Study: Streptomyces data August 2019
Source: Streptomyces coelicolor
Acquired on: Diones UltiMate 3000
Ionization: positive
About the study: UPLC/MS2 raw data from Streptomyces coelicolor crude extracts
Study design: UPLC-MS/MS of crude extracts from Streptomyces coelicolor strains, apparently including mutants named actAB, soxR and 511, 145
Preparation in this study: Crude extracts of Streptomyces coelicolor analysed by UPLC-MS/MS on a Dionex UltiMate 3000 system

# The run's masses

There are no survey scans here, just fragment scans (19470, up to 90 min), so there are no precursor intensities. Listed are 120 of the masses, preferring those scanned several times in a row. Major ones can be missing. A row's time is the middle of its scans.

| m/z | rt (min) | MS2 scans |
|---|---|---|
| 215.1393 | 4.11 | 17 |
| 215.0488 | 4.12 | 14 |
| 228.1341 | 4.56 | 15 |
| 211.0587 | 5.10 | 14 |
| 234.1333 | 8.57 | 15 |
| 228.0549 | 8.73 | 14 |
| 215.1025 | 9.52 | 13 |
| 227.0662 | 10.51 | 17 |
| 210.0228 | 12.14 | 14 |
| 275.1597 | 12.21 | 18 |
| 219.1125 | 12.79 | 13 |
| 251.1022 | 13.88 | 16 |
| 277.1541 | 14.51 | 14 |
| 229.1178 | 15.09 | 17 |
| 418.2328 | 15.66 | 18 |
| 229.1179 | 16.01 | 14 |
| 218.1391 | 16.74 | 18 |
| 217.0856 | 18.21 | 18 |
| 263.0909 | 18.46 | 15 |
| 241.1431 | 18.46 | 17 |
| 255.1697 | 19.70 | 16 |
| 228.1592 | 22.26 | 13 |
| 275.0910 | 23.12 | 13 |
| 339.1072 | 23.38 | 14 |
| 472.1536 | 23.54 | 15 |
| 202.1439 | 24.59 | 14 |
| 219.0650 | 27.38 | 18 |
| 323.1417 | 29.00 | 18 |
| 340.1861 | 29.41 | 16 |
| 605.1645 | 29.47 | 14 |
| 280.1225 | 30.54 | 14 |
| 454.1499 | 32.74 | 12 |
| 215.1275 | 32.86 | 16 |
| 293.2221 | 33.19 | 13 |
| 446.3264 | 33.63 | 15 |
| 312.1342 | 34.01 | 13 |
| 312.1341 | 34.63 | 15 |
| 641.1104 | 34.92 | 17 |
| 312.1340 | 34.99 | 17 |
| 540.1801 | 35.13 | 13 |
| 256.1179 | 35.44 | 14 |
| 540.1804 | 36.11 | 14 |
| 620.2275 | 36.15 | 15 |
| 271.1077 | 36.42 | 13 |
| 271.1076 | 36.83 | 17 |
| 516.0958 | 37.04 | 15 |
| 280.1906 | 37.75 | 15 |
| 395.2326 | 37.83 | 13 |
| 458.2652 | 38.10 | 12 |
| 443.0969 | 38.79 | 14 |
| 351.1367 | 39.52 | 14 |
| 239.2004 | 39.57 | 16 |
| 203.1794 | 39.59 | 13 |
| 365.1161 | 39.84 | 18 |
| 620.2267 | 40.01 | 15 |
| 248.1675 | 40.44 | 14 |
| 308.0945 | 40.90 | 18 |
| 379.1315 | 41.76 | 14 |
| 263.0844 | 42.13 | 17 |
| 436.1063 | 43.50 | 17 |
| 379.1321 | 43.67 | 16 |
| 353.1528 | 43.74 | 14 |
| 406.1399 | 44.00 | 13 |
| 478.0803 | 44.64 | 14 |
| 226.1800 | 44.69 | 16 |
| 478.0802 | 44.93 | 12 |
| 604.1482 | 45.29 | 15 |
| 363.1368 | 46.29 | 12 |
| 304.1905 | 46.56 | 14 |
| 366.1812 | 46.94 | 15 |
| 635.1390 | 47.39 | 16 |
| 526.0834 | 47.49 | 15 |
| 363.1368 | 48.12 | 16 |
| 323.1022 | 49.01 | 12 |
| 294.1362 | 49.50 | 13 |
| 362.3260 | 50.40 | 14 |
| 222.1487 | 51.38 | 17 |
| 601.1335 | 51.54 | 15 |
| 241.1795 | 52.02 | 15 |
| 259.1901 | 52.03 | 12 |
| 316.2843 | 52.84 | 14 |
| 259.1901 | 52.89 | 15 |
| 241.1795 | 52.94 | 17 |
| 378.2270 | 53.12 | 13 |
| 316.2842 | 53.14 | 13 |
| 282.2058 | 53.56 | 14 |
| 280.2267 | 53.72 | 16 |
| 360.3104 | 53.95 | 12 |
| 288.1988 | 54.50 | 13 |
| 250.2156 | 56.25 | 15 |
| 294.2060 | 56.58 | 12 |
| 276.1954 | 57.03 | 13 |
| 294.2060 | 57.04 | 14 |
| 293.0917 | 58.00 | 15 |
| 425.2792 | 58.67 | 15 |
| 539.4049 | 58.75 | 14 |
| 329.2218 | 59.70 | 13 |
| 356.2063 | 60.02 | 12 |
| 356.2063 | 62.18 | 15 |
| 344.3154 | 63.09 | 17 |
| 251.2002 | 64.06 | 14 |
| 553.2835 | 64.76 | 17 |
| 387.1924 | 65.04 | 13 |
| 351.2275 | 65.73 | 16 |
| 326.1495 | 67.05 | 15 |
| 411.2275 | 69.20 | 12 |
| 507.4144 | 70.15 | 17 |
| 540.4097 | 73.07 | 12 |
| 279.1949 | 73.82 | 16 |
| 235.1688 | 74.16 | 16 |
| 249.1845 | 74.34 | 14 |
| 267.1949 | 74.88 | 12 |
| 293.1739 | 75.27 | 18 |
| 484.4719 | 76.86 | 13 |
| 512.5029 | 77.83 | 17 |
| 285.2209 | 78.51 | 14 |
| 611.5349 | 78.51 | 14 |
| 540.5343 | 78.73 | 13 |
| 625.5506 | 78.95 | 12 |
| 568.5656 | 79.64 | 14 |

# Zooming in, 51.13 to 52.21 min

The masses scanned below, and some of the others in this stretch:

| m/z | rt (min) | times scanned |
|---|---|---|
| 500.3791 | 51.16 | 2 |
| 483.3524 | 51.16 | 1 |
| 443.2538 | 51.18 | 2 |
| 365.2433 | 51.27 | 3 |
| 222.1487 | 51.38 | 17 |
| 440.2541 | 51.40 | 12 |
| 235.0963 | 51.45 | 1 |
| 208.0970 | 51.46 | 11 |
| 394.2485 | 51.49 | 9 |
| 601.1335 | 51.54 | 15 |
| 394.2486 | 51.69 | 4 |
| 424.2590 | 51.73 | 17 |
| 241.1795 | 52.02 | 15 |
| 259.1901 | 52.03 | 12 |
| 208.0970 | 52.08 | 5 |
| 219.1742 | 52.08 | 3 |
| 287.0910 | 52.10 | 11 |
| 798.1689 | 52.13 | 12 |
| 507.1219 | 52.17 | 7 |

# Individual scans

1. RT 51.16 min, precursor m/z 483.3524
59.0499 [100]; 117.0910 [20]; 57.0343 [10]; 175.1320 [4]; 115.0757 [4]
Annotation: Neutral formula C24H50O9 ([M+H]+); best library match PPG (8), SMILES CC(O)COC(C)COC(C)COC(C)COC(C)COC(C)COC(C)COC(C)CO.

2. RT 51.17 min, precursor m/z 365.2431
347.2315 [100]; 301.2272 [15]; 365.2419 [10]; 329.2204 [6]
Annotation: Assigned ions: 347.2315 C20H31N2O3+, 329.2204 C20H29N2O2+, 301.2272 C19H29N2O+. C20H33N2O4+; most likely C20H32N2O4 as [M+H]+. No structure assigned.
Chance of each structure for C20H32N2O4 [M+H]+: O=C(O)C1CC(C2CC(C(=O)O)C3CCCCC3N2)NC2CCCCC21, p=7%; O=C(O)CCCCCCCCCCCCCC(=O)Nc1ncccc1O (in silico), p=4%; none of these, p=89%

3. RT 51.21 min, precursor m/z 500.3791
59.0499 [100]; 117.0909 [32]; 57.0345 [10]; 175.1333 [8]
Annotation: Appears at about the same time as scan 1, and together they fit one molecule, C24H50O9, as [M+H]+ there and [M+NH4]+ here. Fragment formulas: 175.1333 C9H19O3+, 117.0909 C6H13O2+, 59.0499 C3H7O+. [M+NH4]+ of C24H50O9, probably PPG (8), CC(O)COC(C)COC(C)COC(C)COC(C)COC(C)COC(C)COC(C)CO.
Chance of each structure for C24H50O9 [M+NH4]+: PPG (8), CC(O)COC(C)COC(C)COC(C)COC(C)COC(C)COC(C)COC(C)CO, p=72%; CC(O)COC(C)COC(C)COC(C)COCC(C)OCC(C)OCC(C)OCC(C)O, p=6%; none of these, p=22%

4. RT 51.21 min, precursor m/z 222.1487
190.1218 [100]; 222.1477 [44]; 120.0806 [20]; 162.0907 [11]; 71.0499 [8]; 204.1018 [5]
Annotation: Fragment formulas: 190.1218 C12H16NO+, 120.0806 C8H10N+. Ion formula C13H20NO2+; adduct and structure open.

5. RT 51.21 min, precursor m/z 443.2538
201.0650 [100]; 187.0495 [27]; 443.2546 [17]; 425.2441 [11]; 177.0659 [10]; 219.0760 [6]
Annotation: Losses from the precursor: H2O to 425.2441. Formula candidates: C25H35N2O5+ 0.77; C21H41NaO6P+ 0.21. The first would be C25H34N2O5 as [M+H]+. If C25H35N2O5+: fragment formulas: 201.0650 C11H9N2O2+, 187.0495 C10H7N2O2+.

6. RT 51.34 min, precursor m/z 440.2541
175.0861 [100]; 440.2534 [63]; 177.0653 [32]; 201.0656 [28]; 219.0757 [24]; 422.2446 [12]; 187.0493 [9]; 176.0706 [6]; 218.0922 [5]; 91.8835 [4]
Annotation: Losses from the precursor: H2O to 422.2446. Assigned ions: 177.0653 C9H9N2O2+, 175.0861 C10H11N2O+. Tentative composition C25H34N3O4+.

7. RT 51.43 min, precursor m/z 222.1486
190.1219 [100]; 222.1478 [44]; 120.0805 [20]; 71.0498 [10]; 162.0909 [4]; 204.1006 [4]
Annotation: Assigned ions: 190.1219 C12H16NO+, 120.0805 C8H10N+. Ion formula C13H20NO2+; adduct and structure open.

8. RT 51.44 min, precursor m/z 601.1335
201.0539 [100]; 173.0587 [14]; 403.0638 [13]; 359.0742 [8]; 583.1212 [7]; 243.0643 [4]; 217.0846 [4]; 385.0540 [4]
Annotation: Assigned product ions: 201.0539 C12H9O3+, 173.0587 C11H9O2+. C32H25O12+; most likely C32H24O12 as [M+H]+. No structure assigned.

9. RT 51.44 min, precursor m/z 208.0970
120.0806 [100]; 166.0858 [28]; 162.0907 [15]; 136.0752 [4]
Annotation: Fragments: 166.0858 C9H12NO2+, 120.0806 C8H10N+. Level 2: N-acetylphenylalanine | C11H13NO3 | [M+H]+ | CC(=O)NC(Cc1ccccc1)C(=O)O. Compound class: Carboxylic acids and derivatives.

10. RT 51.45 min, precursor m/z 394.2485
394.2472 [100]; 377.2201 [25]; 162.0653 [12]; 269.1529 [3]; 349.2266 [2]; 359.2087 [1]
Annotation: Fragments: 377.2201 C24H29N2O2+, 349.2266 C23H29N2O+, 269.1529 C18H21O2+, 162.0653 C8H8N3O+. Level 4: C24H32N3O2+.

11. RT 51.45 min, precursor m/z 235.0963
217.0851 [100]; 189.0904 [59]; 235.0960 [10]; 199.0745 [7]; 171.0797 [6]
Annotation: C13H15O4+; most likely C13H14O4 as [M+H]+. No structure assigned.

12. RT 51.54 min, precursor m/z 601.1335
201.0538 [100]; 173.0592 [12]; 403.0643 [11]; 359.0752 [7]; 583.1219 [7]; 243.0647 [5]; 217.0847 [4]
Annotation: Assigned product ions: 583.1219 C32H23O11+, 403.0643 C19H15O10+, 359.0752 C18H15O8+, 243.0647 C14H11O4+, 201.0538 C12H9O3+, 173.0592 C11H9O2+. C32H25O12+; most likely C32H24O12 as [M+H]+. No structure assigned.

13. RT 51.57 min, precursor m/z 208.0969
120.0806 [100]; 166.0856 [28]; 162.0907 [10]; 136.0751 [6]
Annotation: Losses from the precursor: C2H2O to 166.0856, CH2O2 to 162.0907. Peaks explained: 166.0856 C9H12NO2+, 120.0806 C8H10N+. [M+H]+ of C11H13NO3; best candidate, uncertain: N-acetylphenylalanine, CC(=O)NC(Cc1ccccc1)C(=O)O. Likely class: Carboxylic acids and derivatives.
Chance of each structure for C11H13NO3 [M+H]+: N-acetylphenylalanine, CC(=O)NC(Cc1ccccc1)C(=O)O, p=61%; none of these, p=39%

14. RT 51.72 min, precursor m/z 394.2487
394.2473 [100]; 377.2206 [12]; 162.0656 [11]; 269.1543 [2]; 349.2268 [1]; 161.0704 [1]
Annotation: Losses from the precursor: NH3 to 377.2206. Tentative composition C24H32N3O2+. This scan alone may not settle the call.

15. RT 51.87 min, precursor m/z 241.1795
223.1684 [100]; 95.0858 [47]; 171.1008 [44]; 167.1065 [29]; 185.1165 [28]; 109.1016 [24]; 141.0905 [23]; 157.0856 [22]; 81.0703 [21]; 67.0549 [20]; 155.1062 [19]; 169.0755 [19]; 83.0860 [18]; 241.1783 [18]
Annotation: Peaks explained: 223.1684 C14H23O2+, 171.1008 C9H15O3+, 167.1065 C10H15O2+, 95.0858 C7H11+. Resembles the [M+H-H2O]+ spectrum of 12-Hydroxy lauric acid (O=C(O)CCCCCCCCCCCO, m/z 199.1693); the precursor differs by +C2H2O. Ion formula C14H25O3+. The formula is firmer than the structure.

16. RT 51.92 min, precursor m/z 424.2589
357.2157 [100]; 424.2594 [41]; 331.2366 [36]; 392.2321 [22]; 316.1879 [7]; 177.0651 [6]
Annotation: Losses from the precursor: CH4O to 392.2321. Assigned product ions: 392.2321 C24H30N3O2+, 357.2157 C21H29N2O3+, 331.2366 C20H31N2O2+, 316.1879 C19H26NO3+, 177.0651 C9H9N2O2+. Tentative composition C25H34N3O3+.

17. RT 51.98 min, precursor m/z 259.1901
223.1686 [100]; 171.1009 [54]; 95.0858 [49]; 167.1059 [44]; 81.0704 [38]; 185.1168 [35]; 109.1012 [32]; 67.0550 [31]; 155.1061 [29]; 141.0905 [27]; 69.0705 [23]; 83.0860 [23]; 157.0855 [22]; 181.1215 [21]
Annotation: Fragments: 223.1686 C14H23O2+, 185.1168 C10H17O3+, 171.1009 C9H15O3+, 109.1012 C8H13+, 95.0858 C7H11+, 81.0704 C6H9+. C14H27O4+; most likely C14H26O4 as [M+H]+. No structure assigned.

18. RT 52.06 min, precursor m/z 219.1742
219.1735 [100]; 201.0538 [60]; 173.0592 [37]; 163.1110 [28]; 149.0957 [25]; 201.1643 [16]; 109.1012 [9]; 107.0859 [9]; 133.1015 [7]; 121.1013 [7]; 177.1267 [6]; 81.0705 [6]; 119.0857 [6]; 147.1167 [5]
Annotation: Losses from the precursor: H2O to 201.1643, C4H8 to 163.1110. Assigned ions: 163.1110 C11H15O+, 149.0957 C10H13O+. C15H23O+; most likely C15H22O as [M+H]+. No structure assigned.
Chance of each structure for C15H22O [M+H]+: Aristolone, CC1CCCC2=CC(=O)C3C(C3(C)C)C21C, p=6%; 2,2,7,7-tetramethyltricyclo[6.2.1.01,6]undec-5-en-9-one, CC1(C)C2=CCCC(C)(C)C23CC(=O)C1C3, p=4%; none of these, p=90%

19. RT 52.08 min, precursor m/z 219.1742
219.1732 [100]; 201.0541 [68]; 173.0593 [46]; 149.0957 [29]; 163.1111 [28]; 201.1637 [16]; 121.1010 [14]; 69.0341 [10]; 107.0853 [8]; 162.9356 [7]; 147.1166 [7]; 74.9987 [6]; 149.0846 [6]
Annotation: Losses from the precursor: H2O to 201.1637, C4H8 to 163.1111. Peaks explained: 201.1637 C15H21+, 163.1111 C11H15O+, 149.0957 C10H13O+, 121.1010 C9H13+, 107.0853 C8H11+, 69.0341 C4H5O+. C15H23O+; most likely C15H22O as [M+H]+. No structure assigned.

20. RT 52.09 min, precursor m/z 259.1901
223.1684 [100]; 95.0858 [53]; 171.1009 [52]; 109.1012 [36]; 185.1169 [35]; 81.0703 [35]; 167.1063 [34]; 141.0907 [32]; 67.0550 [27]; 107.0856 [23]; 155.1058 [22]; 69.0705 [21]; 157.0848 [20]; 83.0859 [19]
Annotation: Assigned product ions: 223.1684 C14H23O2+, 171.1009 C9H15O3+, 95.0858 C7H11+. C14H27O4+; most likely C14H26O4 as [M+H]+. No structure assigned.

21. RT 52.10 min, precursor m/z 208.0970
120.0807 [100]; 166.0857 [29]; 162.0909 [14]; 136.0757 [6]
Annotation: Peaks explained: 166.0857 C9H12NO2+, 162.0909 C10H12NO+, 120.0807 C8H10N+. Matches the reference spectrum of N-acetylphenylalanine. Formula C11H13NO3, ion [M+H]+, structure CC(=O)NC(Cc1ccccc1)C(=O)O. Regioisomers cannot be ruled out by MS2.

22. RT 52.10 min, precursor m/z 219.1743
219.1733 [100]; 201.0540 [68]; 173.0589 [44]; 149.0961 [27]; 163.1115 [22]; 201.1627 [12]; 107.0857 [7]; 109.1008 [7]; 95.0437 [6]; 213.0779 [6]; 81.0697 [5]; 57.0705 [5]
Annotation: Losses from the precursor: H2O to 201.1627, C4H8 to 163.1115. Fragments: 163.1115 C11H15O+, 149.0961 C10H13O+. C15H23O+; most likely C15H22O as [M+H]+. No structure assigned.

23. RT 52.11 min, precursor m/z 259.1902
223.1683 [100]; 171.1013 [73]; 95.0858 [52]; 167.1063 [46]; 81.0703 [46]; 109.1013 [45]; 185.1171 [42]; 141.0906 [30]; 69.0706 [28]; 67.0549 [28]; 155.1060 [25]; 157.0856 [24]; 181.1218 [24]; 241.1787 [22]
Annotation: Fragments: 223.1683 C14H23O2+, 185.1171 C10H17O3+, 171.1013 C9H15O3+, 109.1013 C8H13+, 95.0858 C7H11+, 81.0703 C6H9+. C14H27O4+; most likely C14H26O4 as [M+H]+. No structure assigned.

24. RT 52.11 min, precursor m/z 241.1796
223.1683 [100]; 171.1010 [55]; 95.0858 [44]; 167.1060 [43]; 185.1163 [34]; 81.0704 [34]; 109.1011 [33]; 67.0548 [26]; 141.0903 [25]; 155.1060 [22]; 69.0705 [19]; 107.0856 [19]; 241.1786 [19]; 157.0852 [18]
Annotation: Appears at about the same time as scan 17, and the two masses fit one molecule, C14H26O4, as [M+H]+ there and [M+H-H2O]+ here. That would make the ion C14H25O3+.

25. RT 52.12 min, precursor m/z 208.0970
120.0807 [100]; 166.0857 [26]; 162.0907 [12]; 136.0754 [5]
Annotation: Losses from the precursor: C2H2O to 166.0857, CH2O2 to 162.0907. Peaks explained: 166.0857 C9H12NO2+, 162.0907 C10H12NO+, 136.0754 C8H10NO+, 120.0807 C8H10N+. [M+H]+ of C11H13NO3; best candidate, uncertain: N-acetylphenylalanine, CC(=O)NC(Cc1ccccc1)C(=O)O. Likely class: Carboxylic acids and derivatives.
Chance of each structure for C11H13NO3 [M+H]+: N-acetylphenylalanine, CC(=O)NC(Cc1ccccc1)C(=O)O, p=61%; none of these, p=39%

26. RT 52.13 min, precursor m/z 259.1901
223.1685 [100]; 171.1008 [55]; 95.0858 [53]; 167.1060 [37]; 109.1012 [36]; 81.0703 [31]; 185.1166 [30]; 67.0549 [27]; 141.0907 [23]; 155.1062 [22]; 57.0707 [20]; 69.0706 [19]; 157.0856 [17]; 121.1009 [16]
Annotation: Assigned product ions: 223.1685 C14H23O2+, 185.1166 C10H17O3+, 171.1008 C9H15O3+, 109.1012 C8H13+, 95.0858 C7H11+, 81.0703 C6H9+. C14H27O4+; most likely C14H26O4 as [M+H]+. No structure assigned.

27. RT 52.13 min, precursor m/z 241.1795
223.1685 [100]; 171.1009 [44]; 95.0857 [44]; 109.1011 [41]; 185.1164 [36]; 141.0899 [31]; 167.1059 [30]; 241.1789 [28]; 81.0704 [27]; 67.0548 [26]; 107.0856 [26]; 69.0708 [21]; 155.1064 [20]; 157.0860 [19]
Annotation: Elutes with scan 17, and the two masses fit one molecule, C14H26O4, as [M+H]+ there and [M+H-H2O]+ here. The ion is then C14H25O3+.

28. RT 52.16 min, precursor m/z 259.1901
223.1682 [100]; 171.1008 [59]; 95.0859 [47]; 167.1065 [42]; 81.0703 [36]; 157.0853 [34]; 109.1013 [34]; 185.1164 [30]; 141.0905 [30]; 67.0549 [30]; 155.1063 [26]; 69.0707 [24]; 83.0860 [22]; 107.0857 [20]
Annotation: Peaks explained: 223.1682 C14H23O2+, 171.1008 C9H15O3+, 95.0859 C7H11+. C14H27O4+; most likely C14H26O4 as [M+H]+. No structure assigned.

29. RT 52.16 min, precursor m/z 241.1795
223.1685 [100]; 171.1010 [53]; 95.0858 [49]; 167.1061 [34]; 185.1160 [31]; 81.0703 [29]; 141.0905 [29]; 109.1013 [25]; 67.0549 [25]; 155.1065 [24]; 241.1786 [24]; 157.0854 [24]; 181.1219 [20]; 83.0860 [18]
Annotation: Appears at about the same time as scan 17, and the two masses fit one molecule, C14H26O4, as [M+H]+ there and [M+H-H2O]+ here. So this ion is probably C14H25O3+.

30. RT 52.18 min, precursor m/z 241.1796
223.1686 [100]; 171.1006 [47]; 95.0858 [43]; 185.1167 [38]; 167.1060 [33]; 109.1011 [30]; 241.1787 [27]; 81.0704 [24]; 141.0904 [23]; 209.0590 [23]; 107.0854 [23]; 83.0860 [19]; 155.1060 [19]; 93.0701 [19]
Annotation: This mass peaks at the same time as that of scan 17, and together they fit one molecule, C14H26O4, as [M+H]+ there and [M+H-H2O]+ here. The ion is then C14H25O3+.

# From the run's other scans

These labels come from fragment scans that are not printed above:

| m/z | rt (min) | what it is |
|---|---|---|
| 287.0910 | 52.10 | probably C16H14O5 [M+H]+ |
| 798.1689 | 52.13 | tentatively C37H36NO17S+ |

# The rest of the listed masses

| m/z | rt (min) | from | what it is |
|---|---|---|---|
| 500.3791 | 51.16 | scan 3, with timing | probably [M+NH4]+ of the molecule that gives 483.3524 (putatively PPG (8)), usually a lab contaminant |
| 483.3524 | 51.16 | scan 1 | putatively PPG (8), C24H50O9 [M+H]+, usually a lab contaminant |
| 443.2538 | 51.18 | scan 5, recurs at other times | unlabelled (perhaps background, or a peak's tail) |
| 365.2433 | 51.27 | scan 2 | probably C20H32N2O4 [M+H]+ |
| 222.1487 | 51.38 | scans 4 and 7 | C13H20NO2+ |
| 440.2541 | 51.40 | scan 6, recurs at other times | tentatively C25H34N3O4+ (perhaps background, or a peak's tail) |
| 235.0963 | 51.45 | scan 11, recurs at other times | probably C13H14O4 [M+H]+ (perhaps background, or a peak's tail) |
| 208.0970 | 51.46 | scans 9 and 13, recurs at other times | putatively N-acetylphenylalanine, C11H13NO3 [M+H]+ (perhaps background, or a peak's tail) |
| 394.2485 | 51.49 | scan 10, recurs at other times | C24H32N3O2+ (perhaps background, or a peak's tail) |
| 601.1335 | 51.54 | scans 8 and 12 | probably C32H24O12 [M+H]+ |
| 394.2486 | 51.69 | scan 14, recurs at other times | tentatively C24H32N3O2+ (perhaps background, or a peak's tail) |
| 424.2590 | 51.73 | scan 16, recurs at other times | tentatively C25H34N3O3+ (perhaps background, or a peak's tail) |
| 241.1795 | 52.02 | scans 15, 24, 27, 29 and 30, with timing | probably [M+H-H2O]+ of the molecule that gives 259.1901 (C14H26O4) |
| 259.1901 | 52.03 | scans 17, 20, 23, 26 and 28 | probably C14H26O4 [M+H]+ |
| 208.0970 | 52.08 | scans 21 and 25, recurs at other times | putatively N-acetylphenylalanine, C11H13NO3 [M+H]+ (perhaps background, or a peak's tail) |
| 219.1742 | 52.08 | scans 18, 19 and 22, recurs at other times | probably C15H22O [M+H]+ (perhaps background, or a peak's tail) |
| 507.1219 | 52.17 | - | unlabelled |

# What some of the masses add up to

- At 51.16 min, 2 masses probably come from one molecule, putatively PPG (8) (C24H50O9), usually a lab contaminant: 483.3524 [M+H]+ and 500.3791 [M+NH4]+.
- At 52.03 min, 2 masses probably come from one molecule, C14H26O4: 259.1901 [M+H]+ and 241.1795 [M+H-H2O]+.